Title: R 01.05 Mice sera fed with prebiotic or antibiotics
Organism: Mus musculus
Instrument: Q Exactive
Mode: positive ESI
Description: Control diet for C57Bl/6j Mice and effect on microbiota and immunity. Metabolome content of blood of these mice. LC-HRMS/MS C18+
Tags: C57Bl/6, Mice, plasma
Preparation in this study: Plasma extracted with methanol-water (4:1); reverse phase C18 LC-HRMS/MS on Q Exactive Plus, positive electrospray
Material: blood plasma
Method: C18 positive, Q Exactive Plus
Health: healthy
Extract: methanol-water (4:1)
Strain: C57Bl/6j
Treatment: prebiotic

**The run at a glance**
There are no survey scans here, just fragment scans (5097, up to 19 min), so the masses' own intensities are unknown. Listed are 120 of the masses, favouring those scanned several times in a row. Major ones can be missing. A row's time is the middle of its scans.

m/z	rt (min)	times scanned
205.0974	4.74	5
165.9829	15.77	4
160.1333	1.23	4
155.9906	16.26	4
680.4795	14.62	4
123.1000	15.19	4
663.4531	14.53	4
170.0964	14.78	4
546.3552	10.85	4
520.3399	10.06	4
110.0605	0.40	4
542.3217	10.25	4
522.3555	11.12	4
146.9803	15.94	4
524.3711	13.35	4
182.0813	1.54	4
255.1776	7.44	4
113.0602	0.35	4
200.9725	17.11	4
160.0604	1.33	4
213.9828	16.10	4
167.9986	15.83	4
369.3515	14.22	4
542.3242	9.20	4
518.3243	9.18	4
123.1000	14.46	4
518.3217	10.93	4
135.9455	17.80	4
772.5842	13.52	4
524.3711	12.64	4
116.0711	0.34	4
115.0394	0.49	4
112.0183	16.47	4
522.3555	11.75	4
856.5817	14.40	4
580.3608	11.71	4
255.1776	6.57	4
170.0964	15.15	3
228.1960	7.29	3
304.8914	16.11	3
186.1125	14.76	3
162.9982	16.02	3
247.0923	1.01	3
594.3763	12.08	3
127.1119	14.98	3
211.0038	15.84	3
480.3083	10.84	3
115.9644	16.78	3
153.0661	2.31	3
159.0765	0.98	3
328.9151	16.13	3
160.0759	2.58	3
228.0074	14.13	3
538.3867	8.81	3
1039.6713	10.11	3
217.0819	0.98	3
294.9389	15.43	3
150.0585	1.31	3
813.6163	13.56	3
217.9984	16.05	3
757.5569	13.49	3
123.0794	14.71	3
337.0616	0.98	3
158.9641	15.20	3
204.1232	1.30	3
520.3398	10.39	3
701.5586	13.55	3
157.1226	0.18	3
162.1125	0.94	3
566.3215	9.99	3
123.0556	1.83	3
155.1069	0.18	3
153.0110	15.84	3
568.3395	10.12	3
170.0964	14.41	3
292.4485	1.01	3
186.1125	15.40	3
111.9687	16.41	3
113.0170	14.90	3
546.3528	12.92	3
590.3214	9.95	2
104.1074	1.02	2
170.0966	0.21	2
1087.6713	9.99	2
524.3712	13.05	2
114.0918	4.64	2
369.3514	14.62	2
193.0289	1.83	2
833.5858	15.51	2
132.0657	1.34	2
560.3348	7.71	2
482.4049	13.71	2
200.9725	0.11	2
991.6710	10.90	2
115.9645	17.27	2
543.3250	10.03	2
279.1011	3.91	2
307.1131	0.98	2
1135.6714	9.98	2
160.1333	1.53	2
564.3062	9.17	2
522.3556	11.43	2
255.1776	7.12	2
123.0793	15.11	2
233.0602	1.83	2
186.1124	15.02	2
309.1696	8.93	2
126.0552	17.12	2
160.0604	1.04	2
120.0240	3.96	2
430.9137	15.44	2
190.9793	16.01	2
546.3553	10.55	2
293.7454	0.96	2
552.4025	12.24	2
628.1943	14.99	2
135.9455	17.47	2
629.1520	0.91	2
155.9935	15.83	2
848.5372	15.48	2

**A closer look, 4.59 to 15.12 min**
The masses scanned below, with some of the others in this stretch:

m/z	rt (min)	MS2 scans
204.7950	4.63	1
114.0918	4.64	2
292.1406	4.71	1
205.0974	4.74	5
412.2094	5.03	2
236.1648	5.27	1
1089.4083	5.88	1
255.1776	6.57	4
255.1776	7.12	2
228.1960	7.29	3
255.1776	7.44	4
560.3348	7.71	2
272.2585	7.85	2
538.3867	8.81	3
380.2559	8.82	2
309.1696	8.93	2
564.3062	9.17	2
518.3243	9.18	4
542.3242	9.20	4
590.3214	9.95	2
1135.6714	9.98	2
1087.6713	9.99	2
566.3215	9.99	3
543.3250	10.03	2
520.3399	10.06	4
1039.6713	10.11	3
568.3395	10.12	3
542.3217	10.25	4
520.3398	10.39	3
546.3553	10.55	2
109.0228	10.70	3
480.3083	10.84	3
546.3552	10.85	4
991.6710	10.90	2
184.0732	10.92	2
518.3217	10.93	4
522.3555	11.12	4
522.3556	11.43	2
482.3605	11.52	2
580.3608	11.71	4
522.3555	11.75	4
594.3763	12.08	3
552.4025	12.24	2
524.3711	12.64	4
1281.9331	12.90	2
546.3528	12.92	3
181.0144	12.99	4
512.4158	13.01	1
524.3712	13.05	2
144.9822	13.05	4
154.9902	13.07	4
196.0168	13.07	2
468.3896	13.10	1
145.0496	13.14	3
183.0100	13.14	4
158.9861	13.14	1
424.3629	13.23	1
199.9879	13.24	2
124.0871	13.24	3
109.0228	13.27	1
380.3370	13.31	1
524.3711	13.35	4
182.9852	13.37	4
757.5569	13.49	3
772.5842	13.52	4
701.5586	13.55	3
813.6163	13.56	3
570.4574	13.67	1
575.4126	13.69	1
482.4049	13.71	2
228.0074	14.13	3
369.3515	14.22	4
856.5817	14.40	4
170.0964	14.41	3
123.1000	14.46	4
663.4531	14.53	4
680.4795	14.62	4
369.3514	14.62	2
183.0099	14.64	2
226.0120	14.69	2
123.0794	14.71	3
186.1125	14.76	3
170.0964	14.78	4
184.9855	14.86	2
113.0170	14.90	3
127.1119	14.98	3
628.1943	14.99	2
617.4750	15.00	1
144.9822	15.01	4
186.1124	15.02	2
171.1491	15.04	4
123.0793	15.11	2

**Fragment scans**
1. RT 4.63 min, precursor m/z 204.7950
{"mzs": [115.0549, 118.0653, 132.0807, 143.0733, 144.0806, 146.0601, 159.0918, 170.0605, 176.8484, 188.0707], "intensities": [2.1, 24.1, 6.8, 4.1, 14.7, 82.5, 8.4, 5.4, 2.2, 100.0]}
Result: Unknown.

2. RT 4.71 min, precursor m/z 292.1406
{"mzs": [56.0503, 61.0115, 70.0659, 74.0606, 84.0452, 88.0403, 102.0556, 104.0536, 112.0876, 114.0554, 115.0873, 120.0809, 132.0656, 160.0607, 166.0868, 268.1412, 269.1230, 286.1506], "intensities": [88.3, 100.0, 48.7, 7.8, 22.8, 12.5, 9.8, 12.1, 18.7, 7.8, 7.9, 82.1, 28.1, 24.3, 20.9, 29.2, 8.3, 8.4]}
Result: By mass alone: 132.0656 C5H10NO3+, 120.0809 C8H10N+, 115.0873 C5H11N2O+, 114.0554 C5H8NO2+, 112.0876 C5H10N3+, 102.0556 C4H8NO2+, 88.0403 C3H6NO2+, 84.0452 C4H6NO+, 74.0606 C3H8NO+, 70.0659 C4H8N+, 56.0503 C3H6N+.

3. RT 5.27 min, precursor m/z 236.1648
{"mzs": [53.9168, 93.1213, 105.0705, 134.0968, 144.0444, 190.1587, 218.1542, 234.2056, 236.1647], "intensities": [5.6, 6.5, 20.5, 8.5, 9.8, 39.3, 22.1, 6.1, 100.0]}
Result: Composition C14H22NO2+; not identified further. This scan alone may not settle the call.

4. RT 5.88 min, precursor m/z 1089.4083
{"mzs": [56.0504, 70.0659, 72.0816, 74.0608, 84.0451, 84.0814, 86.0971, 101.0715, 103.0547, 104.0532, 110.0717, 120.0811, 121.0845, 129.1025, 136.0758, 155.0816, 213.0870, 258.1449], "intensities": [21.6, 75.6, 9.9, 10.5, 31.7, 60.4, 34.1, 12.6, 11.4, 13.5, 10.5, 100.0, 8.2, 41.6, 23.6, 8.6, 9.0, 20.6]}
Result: By mass alone: 120.0811 C8H10N+, 110.0717 C5H8N3+, 103.0547 C8H7+, 101.0715 C4H9N2O+, 86.0971 C5H12N+, 84.0814 C5H10N+, 84.0451 C4H6NO+, 74.0608 C3H8NO+, 72.0816 C4H10N+, 70.0659 C4H8N+, 56.0504 C3H6N+.

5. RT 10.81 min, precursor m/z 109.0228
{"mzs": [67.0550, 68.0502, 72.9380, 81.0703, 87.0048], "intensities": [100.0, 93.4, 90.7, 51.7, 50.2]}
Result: Likely inorganic or metal-containing ion. This scan alone may not settle the call. Confidence 0.77.

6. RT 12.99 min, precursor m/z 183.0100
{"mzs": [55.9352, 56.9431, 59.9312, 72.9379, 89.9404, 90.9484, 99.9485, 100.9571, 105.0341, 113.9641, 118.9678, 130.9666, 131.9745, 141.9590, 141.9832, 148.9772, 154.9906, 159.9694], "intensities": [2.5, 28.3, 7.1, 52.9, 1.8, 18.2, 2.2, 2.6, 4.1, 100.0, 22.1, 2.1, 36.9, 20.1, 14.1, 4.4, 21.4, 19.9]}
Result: Likely inorganic or metal-containing ion. Confidence 0.80.

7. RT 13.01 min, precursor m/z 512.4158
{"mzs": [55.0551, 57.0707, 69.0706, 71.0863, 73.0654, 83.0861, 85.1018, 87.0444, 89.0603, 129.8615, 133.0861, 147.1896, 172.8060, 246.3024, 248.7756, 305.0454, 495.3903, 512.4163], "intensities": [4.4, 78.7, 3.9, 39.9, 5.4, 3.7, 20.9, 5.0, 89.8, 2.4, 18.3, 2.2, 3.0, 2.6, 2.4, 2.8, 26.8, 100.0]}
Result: Tentatively Dodecylheptaglycol, CCCCCCCCCCCCOCCOCCOCCOCCOCCOCCOCCO or a related isomer (C26H54O8, [M+NH4]+). Confidence 0.52. Class: Organooxygen compounds.
Annotated peaks:
  55.0551 = C4H7+
  57.0707 = C4H9+
  69.0706 = C5H9+
  71.0863 = C5H11+
  73.0654 = C4H9O+
  83.0861 = C6H11+
  85.1018 = C6H13+
  87.0444 = C4H7O2+
  89.0603 = C4H9O2+
  133.0861 = C6H13O3+
  495.3903 = C26H55O8+ loss of NH3
  512.4163 = C26H58NO8+ precursor

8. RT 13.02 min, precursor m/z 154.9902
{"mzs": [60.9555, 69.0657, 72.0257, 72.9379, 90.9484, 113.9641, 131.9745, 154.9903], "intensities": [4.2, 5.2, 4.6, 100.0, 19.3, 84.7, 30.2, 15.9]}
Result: Likely inorganic or metal-containing ion. Confidence 0.80.

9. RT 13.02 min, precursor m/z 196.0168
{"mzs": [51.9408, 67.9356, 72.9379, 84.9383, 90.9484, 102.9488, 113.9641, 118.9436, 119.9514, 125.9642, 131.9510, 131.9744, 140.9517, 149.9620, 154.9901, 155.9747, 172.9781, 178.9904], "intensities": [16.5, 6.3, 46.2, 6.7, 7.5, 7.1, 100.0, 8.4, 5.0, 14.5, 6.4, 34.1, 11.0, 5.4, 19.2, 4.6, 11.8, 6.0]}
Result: Likely inorganic or metal-containing ion. Confidence 0.80.

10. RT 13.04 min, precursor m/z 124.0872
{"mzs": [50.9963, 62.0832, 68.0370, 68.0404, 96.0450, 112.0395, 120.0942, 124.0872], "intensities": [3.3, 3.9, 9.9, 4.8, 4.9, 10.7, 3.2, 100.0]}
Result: Ion formula probably C6H10N3+. This scan alone may not settle the call.

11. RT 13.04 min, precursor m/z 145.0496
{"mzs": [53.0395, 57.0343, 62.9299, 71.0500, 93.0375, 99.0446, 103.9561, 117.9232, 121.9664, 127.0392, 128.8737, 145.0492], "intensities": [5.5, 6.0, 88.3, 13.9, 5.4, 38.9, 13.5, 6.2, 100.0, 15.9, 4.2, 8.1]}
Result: Composition C6H9O4+; not identified further. Much of the strong signal is not assigned to this ion.

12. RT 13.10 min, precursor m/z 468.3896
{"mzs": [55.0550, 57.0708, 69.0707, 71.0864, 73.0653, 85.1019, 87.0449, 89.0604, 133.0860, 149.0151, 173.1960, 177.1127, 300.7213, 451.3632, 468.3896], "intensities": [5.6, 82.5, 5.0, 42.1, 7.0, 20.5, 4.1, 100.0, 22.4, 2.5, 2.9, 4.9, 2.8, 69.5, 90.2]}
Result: Tentatively Hexaethylene glycol monododecyl ether, CCCCCCCCCCCCOCCOCCOCCOCCOCCOCCO or a related isomer (C24H50O7, [M+NH4]+). Confidence 0.55. Class: Organooxygen compounds.
Annotated peaks:
  55.0550 = C4H7+
  57.0708 = C4H9+
  69.0707 = C5H9+
  71.0864 = C5H11+
  73.0653 = C4H9O+
  85.1019 = C6H13+
  87.0449 = C4H7O2+
  451.3632 = C24H51O7+ loss of NH3
  468.3896 = C24H54NO7+ precursor

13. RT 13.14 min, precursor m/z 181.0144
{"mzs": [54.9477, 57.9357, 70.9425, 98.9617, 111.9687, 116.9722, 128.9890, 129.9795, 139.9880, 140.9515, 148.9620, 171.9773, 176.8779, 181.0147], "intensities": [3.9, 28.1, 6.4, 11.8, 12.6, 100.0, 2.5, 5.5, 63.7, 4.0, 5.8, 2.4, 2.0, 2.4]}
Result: Likely inorganic or metal-containing ion. Confidence 0.80.

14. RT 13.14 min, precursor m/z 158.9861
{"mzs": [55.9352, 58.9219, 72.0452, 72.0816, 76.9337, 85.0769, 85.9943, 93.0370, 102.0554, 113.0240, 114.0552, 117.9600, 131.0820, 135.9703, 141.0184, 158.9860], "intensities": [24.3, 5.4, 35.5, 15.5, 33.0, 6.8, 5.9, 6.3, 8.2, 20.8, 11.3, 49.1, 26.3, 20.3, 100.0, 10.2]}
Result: No confident match or formula.

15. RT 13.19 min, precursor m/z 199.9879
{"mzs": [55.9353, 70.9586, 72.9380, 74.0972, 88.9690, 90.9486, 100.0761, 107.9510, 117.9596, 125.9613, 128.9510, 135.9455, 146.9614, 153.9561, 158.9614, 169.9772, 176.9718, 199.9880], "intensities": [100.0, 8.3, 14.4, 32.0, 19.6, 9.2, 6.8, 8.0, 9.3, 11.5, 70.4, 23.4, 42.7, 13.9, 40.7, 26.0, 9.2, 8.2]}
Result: Likely inorganic or metal-containing ion. Confidence 0.80.

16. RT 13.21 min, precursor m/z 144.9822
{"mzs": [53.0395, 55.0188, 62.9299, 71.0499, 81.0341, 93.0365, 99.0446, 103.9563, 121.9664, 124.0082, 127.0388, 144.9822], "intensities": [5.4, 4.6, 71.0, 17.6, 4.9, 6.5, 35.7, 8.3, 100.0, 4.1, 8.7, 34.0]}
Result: Likely inorganic or metal-containing ion. This scan alone may not settle the call. Confidence 0.78.

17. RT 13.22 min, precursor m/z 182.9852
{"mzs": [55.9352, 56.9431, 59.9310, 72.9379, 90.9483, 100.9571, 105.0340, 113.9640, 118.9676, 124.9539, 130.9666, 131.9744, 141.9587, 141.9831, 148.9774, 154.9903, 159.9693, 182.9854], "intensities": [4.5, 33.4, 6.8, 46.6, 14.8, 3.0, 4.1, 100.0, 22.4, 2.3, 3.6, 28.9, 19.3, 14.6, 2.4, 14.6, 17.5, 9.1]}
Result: Likely inorganic or metal-containing ion. Confidence 0.80.

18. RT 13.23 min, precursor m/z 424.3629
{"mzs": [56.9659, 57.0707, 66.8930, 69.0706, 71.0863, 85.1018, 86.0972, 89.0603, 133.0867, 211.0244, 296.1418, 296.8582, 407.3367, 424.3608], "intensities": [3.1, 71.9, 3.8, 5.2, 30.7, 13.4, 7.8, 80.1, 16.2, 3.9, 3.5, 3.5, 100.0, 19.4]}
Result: Likely Laureth-5, CCCCCCCCCCCCOCCOCCOCCOCCOCCO or a close isomer (C22H46O6, [M+NH4]+). Confidence 0.74. Class: Organooxygen compounds.
Annotated peaks:
  57.0707 = C4H9+
  69.0706 = C5H9+
  71.0863 = C5H11+
  85.1018 = C6H13+
  407.3367 = C22H47O6+ loss of NH3
  424.3608 = C22H50NO6+ precursor

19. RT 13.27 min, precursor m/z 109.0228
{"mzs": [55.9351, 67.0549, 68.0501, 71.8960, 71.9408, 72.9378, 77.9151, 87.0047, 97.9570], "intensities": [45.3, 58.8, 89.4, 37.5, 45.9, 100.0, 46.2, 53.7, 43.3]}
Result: Likely inorganic or metal-containing ion. This scan alone may not settle the call. Confidence 0.78.

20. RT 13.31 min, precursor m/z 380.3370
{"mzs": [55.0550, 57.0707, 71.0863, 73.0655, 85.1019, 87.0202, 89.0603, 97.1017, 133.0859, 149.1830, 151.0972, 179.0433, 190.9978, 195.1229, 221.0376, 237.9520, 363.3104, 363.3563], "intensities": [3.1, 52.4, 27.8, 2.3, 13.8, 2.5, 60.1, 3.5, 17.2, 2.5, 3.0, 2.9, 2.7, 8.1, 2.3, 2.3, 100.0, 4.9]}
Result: Composition C20H46NO5+; not identified further. Confidence 1.00. Class: Organooxygen compounds.
Annotated peaks:
  57.0707 = C4H9+
  71.0863 = C5H11+
  85.1019 = C6H13+
  195.1229 = C8H19O5+ loss of C12H27N

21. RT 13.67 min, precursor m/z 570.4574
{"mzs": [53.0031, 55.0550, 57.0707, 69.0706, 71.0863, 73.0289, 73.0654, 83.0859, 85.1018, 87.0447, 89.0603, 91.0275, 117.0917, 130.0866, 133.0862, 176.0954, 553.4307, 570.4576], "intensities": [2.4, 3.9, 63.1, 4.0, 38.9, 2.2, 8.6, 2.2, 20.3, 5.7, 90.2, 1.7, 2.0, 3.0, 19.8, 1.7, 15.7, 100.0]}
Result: Tentatively CCCCCCCCCCCCCOCCOCCOCCOCCOCCOCCOCCOCCO or a related isomer (C29H60O9, [M+NH4]+). Confidence 0.52. Class: Organooxygen compounds.
Possible structures for C29H60O9 [M+NH4]+ (probability):
  41% CCCCCCCCCCCCCOCCOCCOCCOCCOCCOCCOCCOCCO
  10% CC(C)CCCCCCCCCCOCCOCCOCCOCCOCCOCCOCCOCCO
  49% not listed
Annotated peaks:
  55.0550 = C4H7+
  57.0707 = C4H9+
  69.0706 = C5H9+
  71.0863 = C5H11+
  73.0654 = C4H9O+
  85.1018 = C6H13+
  87.0447 = C4H7O2+
  89.0603 = C4H9O2+
  133.0862 = C6H13O3+
  570.4576 = C29H64NO9+ precursor

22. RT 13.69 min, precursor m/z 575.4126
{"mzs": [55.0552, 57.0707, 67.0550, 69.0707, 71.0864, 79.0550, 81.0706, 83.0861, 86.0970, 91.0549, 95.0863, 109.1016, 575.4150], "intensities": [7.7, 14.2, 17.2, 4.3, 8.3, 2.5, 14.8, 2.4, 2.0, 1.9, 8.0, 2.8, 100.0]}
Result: Comes out with scan 21, and the two masses fit one molecule, C29H60O9, as [M+NH4]+ there and [M+Na]+ here. Going by this scan only: By mass alone: 109.1016 C8H13+, 95.0863 C7H11+, 91.0549 C7H7+, 86.0970 C5H12N+, 83.0861 C6H11+, 81.0706 C6H9+, 79.0550 C6H7+, 71.0864 C5H11+, 69.0707 C5H9+, 67.0550 C5H7+, 57.0707 C4H9+, 55.0552 C4H7+.

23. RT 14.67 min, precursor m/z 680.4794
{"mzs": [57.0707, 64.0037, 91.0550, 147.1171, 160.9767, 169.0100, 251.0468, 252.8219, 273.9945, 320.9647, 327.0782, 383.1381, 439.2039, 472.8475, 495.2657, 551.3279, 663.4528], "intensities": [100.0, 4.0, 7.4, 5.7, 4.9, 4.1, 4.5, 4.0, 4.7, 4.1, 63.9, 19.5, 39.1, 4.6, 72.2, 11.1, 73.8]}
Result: [M+NH4]+ of C42H63O4P, probably Tris(2,4-di-tert-butylphenyl)phosphate, CC(C)(C)c1ccc(OP(=O)(Oc2ccc(C(C)(C)C)cc2C(C)(C)C)Oc2ccc(C(C)(C)C)cc2C(C)(C)C)c(C(C)(C)C)c1. Confidence 0.73. Class: Organic phosphoric acids and derivatives.
Possible structures for C42H63O4P [M+NH4]+ (probability):
  73% Tris(2,4-di-tert-butylphenyl)phosphate, CC(C)(C)c1ccc(OP(=O)(Oc2ccc(C(C)(C)C)cc2C(C)(C)C)Oc2ccc(C(C)(C)C)cc2C(C)(C)C)c(C(C)(C)C)c1
  27% not listed
Annotated peaks:
  57.0707 = C4H9+ (piece *C(C)(C)C)
  91.0550 = C7H7+
  147.1171 = C11H15+
  251.0468 = C12H12O4P+
  327.0782 = C18H16O4P+
  439.2039 = C26H32O4P+

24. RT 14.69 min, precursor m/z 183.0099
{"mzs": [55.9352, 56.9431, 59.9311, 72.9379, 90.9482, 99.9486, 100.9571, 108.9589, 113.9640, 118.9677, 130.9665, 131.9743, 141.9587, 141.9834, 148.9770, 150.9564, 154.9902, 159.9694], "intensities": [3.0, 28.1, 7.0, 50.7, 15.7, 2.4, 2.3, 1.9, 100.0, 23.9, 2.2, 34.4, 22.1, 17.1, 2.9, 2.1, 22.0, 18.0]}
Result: Likely inorganic or metal-containing ion. Confidence 0.80.

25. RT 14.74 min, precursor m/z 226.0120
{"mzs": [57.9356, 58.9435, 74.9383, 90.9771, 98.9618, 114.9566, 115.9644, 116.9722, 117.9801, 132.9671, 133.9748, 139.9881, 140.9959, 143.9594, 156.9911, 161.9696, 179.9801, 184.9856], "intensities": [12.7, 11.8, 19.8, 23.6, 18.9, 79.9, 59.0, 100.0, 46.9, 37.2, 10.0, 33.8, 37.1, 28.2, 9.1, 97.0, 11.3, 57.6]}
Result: Likely inorganic or metal-containing ion. Confidence 0.80.

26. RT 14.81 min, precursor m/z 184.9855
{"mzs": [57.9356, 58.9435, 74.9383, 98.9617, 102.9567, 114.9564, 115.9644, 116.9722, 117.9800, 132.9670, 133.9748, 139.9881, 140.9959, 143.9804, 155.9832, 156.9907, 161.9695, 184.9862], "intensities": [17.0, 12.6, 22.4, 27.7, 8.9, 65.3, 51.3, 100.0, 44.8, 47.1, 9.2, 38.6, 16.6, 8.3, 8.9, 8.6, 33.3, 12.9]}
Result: Likely inorganic or metal-containing ion. Confidence 0.80.

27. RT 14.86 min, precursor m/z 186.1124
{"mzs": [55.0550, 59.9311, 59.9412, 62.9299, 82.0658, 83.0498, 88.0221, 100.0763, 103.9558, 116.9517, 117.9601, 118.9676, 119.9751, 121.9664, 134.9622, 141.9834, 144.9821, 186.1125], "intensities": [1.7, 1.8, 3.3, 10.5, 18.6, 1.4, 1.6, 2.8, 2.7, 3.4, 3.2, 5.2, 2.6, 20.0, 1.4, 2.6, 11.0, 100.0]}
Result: Likely inorganic or metal-containing ion. This scan alone may not settle the call. Confidence 0.74.

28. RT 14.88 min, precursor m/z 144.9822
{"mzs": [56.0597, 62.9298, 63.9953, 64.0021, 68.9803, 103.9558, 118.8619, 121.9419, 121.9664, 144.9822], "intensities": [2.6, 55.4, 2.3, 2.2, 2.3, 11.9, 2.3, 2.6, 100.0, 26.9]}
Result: Likely inorganic or metal-containing ion. Confidence 0.80.

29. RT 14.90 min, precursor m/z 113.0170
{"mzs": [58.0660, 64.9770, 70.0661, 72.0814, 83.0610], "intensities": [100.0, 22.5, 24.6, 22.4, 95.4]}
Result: Unassigned.

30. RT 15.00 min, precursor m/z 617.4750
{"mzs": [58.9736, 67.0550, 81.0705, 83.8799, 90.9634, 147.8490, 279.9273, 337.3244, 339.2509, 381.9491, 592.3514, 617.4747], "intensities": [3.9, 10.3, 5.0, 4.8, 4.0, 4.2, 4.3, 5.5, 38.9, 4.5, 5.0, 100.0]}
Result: By mass alone: 81.0705 C6H9+, 67.0550 C5H7+.

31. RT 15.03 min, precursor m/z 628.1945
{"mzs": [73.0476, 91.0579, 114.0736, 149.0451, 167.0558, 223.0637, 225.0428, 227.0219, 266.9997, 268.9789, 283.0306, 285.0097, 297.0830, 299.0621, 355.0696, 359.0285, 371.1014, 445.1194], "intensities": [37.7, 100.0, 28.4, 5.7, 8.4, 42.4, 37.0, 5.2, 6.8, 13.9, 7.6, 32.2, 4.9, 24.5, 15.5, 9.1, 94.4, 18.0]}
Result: Likely siloxane background ion. Confidence 0.95.

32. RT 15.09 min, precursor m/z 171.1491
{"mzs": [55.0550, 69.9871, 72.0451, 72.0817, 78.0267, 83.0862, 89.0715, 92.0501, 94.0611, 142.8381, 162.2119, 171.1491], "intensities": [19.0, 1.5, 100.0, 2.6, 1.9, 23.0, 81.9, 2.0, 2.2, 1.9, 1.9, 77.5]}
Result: Likely formula C9H18N2O ([M+H]+, ion C9H19N2O+). Confidence 0.90.
Possible structures for C9H18N2O [M+H]+ (probability):
  28% 3-Cyclohexyl-1,1-dimethylurea, CN(C)C(=O)NC1CCCCC1
  72% not listed
Annotated peaks:
  55.0550 = C4H7+ loss of C5H12N2O
  72.0451 = C3H6NO+ loss of C6H13N
  83.0862 = C6H11+ loss of C3H8N2O
  89.0715 = C3H9N2O+ loss of C6H10
  171.1491 = C9H19N2O+ precursor

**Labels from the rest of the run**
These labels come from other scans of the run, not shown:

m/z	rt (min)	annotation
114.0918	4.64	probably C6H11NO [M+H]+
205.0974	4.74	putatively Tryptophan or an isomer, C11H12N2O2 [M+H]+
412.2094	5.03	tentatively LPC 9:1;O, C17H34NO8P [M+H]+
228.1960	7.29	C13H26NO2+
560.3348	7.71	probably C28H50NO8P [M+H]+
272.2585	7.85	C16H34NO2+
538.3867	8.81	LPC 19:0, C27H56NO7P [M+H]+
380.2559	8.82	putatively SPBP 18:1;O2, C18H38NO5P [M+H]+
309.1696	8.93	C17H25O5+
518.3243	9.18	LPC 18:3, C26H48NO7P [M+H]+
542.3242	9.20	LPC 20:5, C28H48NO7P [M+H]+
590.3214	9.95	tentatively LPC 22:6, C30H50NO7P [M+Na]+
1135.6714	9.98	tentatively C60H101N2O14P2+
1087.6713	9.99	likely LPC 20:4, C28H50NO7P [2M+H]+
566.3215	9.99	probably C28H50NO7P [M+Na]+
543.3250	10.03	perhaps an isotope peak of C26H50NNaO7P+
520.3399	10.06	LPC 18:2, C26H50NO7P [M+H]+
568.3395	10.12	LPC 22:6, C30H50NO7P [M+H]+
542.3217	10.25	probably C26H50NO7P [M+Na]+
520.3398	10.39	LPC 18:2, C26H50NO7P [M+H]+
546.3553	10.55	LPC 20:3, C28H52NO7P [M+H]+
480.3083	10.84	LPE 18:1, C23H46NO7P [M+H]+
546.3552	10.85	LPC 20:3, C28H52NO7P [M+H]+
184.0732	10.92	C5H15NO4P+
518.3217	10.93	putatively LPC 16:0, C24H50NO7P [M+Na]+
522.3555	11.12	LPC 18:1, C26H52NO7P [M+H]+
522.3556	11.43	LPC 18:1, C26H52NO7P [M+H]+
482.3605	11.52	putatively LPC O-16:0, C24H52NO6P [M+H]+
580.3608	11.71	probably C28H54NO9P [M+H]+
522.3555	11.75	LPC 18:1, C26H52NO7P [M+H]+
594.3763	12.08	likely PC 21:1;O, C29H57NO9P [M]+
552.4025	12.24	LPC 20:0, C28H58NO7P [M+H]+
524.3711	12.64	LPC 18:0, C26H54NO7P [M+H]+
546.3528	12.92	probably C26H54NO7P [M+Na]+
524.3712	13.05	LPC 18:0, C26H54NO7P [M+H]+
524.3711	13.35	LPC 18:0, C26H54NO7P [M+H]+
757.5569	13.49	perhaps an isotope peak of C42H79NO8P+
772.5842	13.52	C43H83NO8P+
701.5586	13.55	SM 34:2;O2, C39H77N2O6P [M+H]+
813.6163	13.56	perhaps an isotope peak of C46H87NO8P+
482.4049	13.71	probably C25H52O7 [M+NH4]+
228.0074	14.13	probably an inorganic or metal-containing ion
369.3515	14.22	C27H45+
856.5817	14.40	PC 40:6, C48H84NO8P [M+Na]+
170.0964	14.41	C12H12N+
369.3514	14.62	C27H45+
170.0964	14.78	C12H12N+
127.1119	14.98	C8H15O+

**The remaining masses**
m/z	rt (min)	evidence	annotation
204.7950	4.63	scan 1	not assigned
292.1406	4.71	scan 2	not assigned
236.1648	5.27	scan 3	probably C14H22NO2+
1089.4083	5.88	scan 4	not assigned
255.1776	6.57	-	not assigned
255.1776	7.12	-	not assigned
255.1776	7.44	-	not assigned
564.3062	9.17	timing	probably [M+Na]+ of the molecule that gives 542.3242 (LPC 20:5)
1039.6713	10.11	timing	probably [2M+H]+ of the molecule that gives 520.3399 (LPC 18:2)
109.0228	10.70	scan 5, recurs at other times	probably an inorganic or metal-containing ion (perhaps background, or a peak's tail)
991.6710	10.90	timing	probably [2M+H]+ of the molecule that gives 518.3217 (putatively LPC 16:0)
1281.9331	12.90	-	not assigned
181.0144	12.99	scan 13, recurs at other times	probably an inorganic or metal-containing ion (perhaps background, or a peak's tail)
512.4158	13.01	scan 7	tentatively Dodecylheptaglycol or an isomer, C26H54O8 [M+NH4]+, usually a lab contaminant
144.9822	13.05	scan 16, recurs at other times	probably an inorganic or metal-containing ion (perhaps background, or a peak's tail)
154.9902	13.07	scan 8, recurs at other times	probably an inorganic or metal-containing ion (perhaps background, or a peak's tail)
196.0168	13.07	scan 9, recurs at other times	probably an inorganic or metal-containing ion (perhaps background, or a peak's tail)
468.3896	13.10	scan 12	tentatively Hexaethylene glycol monododecyl ether or an isomer, C24H50O7 [M+NH4]+, usually a lab contaminant
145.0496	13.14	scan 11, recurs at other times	probably C6H9O4+ (the spectrum may be mixed) (perhaps background, or a peak's tail)
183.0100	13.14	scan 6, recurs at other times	probably an inorganic or metal-containing ion (perhaps background, or a peak's tail)
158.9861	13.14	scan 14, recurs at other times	not assigned (perhaps background, or a peak's tail)
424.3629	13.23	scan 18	likely Laureth-5 or an isomer, C22H46O6 [M+NH4]+, usually a lab contaminant
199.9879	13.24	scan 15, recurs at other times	probably an inorganic or metal-containing ion (perhaps background, or a peak's tail)
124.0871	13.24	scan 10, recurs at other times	tentatively C6H10N3+ (perhaps background, or a peak's tail)
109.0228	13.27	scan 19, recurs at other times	probably an inorganic or metal-containing ion (perhaps background, or a peak's tail)
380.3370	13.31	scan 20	C20H46NO5+, in a PEG-type series, so probably a contaminant
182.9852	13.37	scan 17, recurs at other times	probably an inorganic or metal-containing ion (perhaps background, or a peak's tail)
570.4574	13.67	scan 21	tentatively CCCCCCCCCCCCCOCCOCCOCCOCCOCCOCCOCCOCCO or an isomer, C29H60O9 [M+NH4]+, usually a lab contaminant
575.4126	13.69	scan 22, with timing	probably [M+Na]+ of the molecule that gives 570.4574 (tentatively CCCCCCCCCCCCCOCCOCCOCCOCCOCCOCCOCCOCCO or an isomer), usually a lab contaminant
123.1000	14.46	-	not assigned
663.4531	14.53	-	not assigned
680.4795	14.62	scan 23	likely Tris(2,4-di-tert-butylphenyl)phosphate, C42H63O4P [M+NH4]+, usually a lab contaminant
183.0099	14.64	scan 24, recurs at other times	probably an inorganic or metal-containing ion (perhaps background, or a peak's tail)
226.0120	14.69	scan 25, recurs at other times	probably an inorganic or metal-containing ion (perhaps background, or a peak's tail)
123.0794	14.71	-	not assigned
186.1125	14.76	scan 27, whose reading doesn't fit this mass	not assigned
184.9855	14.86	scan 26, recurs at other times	probably an inorganic or metal-containing ion (perhaps background, or a peak's tail)
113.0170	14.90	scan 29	not assigned
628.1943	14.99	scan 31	probably a siloxane background ion
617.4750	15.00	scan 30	not assigned
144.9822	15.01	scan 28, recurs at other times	probably an inorganic or metal-containing ion (perhaps background, or a peak's tail)
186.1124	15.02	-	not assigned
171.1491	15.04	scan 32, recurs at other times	probably C9H18N2O [M+H]+ (perhaps background, or a peak's tail)
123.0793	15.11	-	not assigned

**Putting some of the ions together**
- At 9.20 min, 2 masses probably come from one molecule, LPC 20:5 (C28H48NO7P): 542.3242 [M+H]+ and 564.3062 [M+Na]+.
- At 10.06 min, 2 masses probably come from one molecule, LPC 18:2 (C26H50NO7P): 520.3399 [M+H]+ and 1039.6713 [2M+H]+.
- At 10.93 min, 2 masses probably come from one molecule, putatively LPC 16:0 (C24H50NO7P): 518.3217 [M+Na]+ and 991.6710 [2M+H]+.
- At 13.67 min, 2 masses probably come from one molecule, tentatively CCCCCCCCCCCCCOCCOCCOCCOCCOCCOCCOCCOCCO or an isomer (C29H60O9), usually a lab contaminant: 570.4574 [M+NH4]+ and 575.4126 [M+Na]+.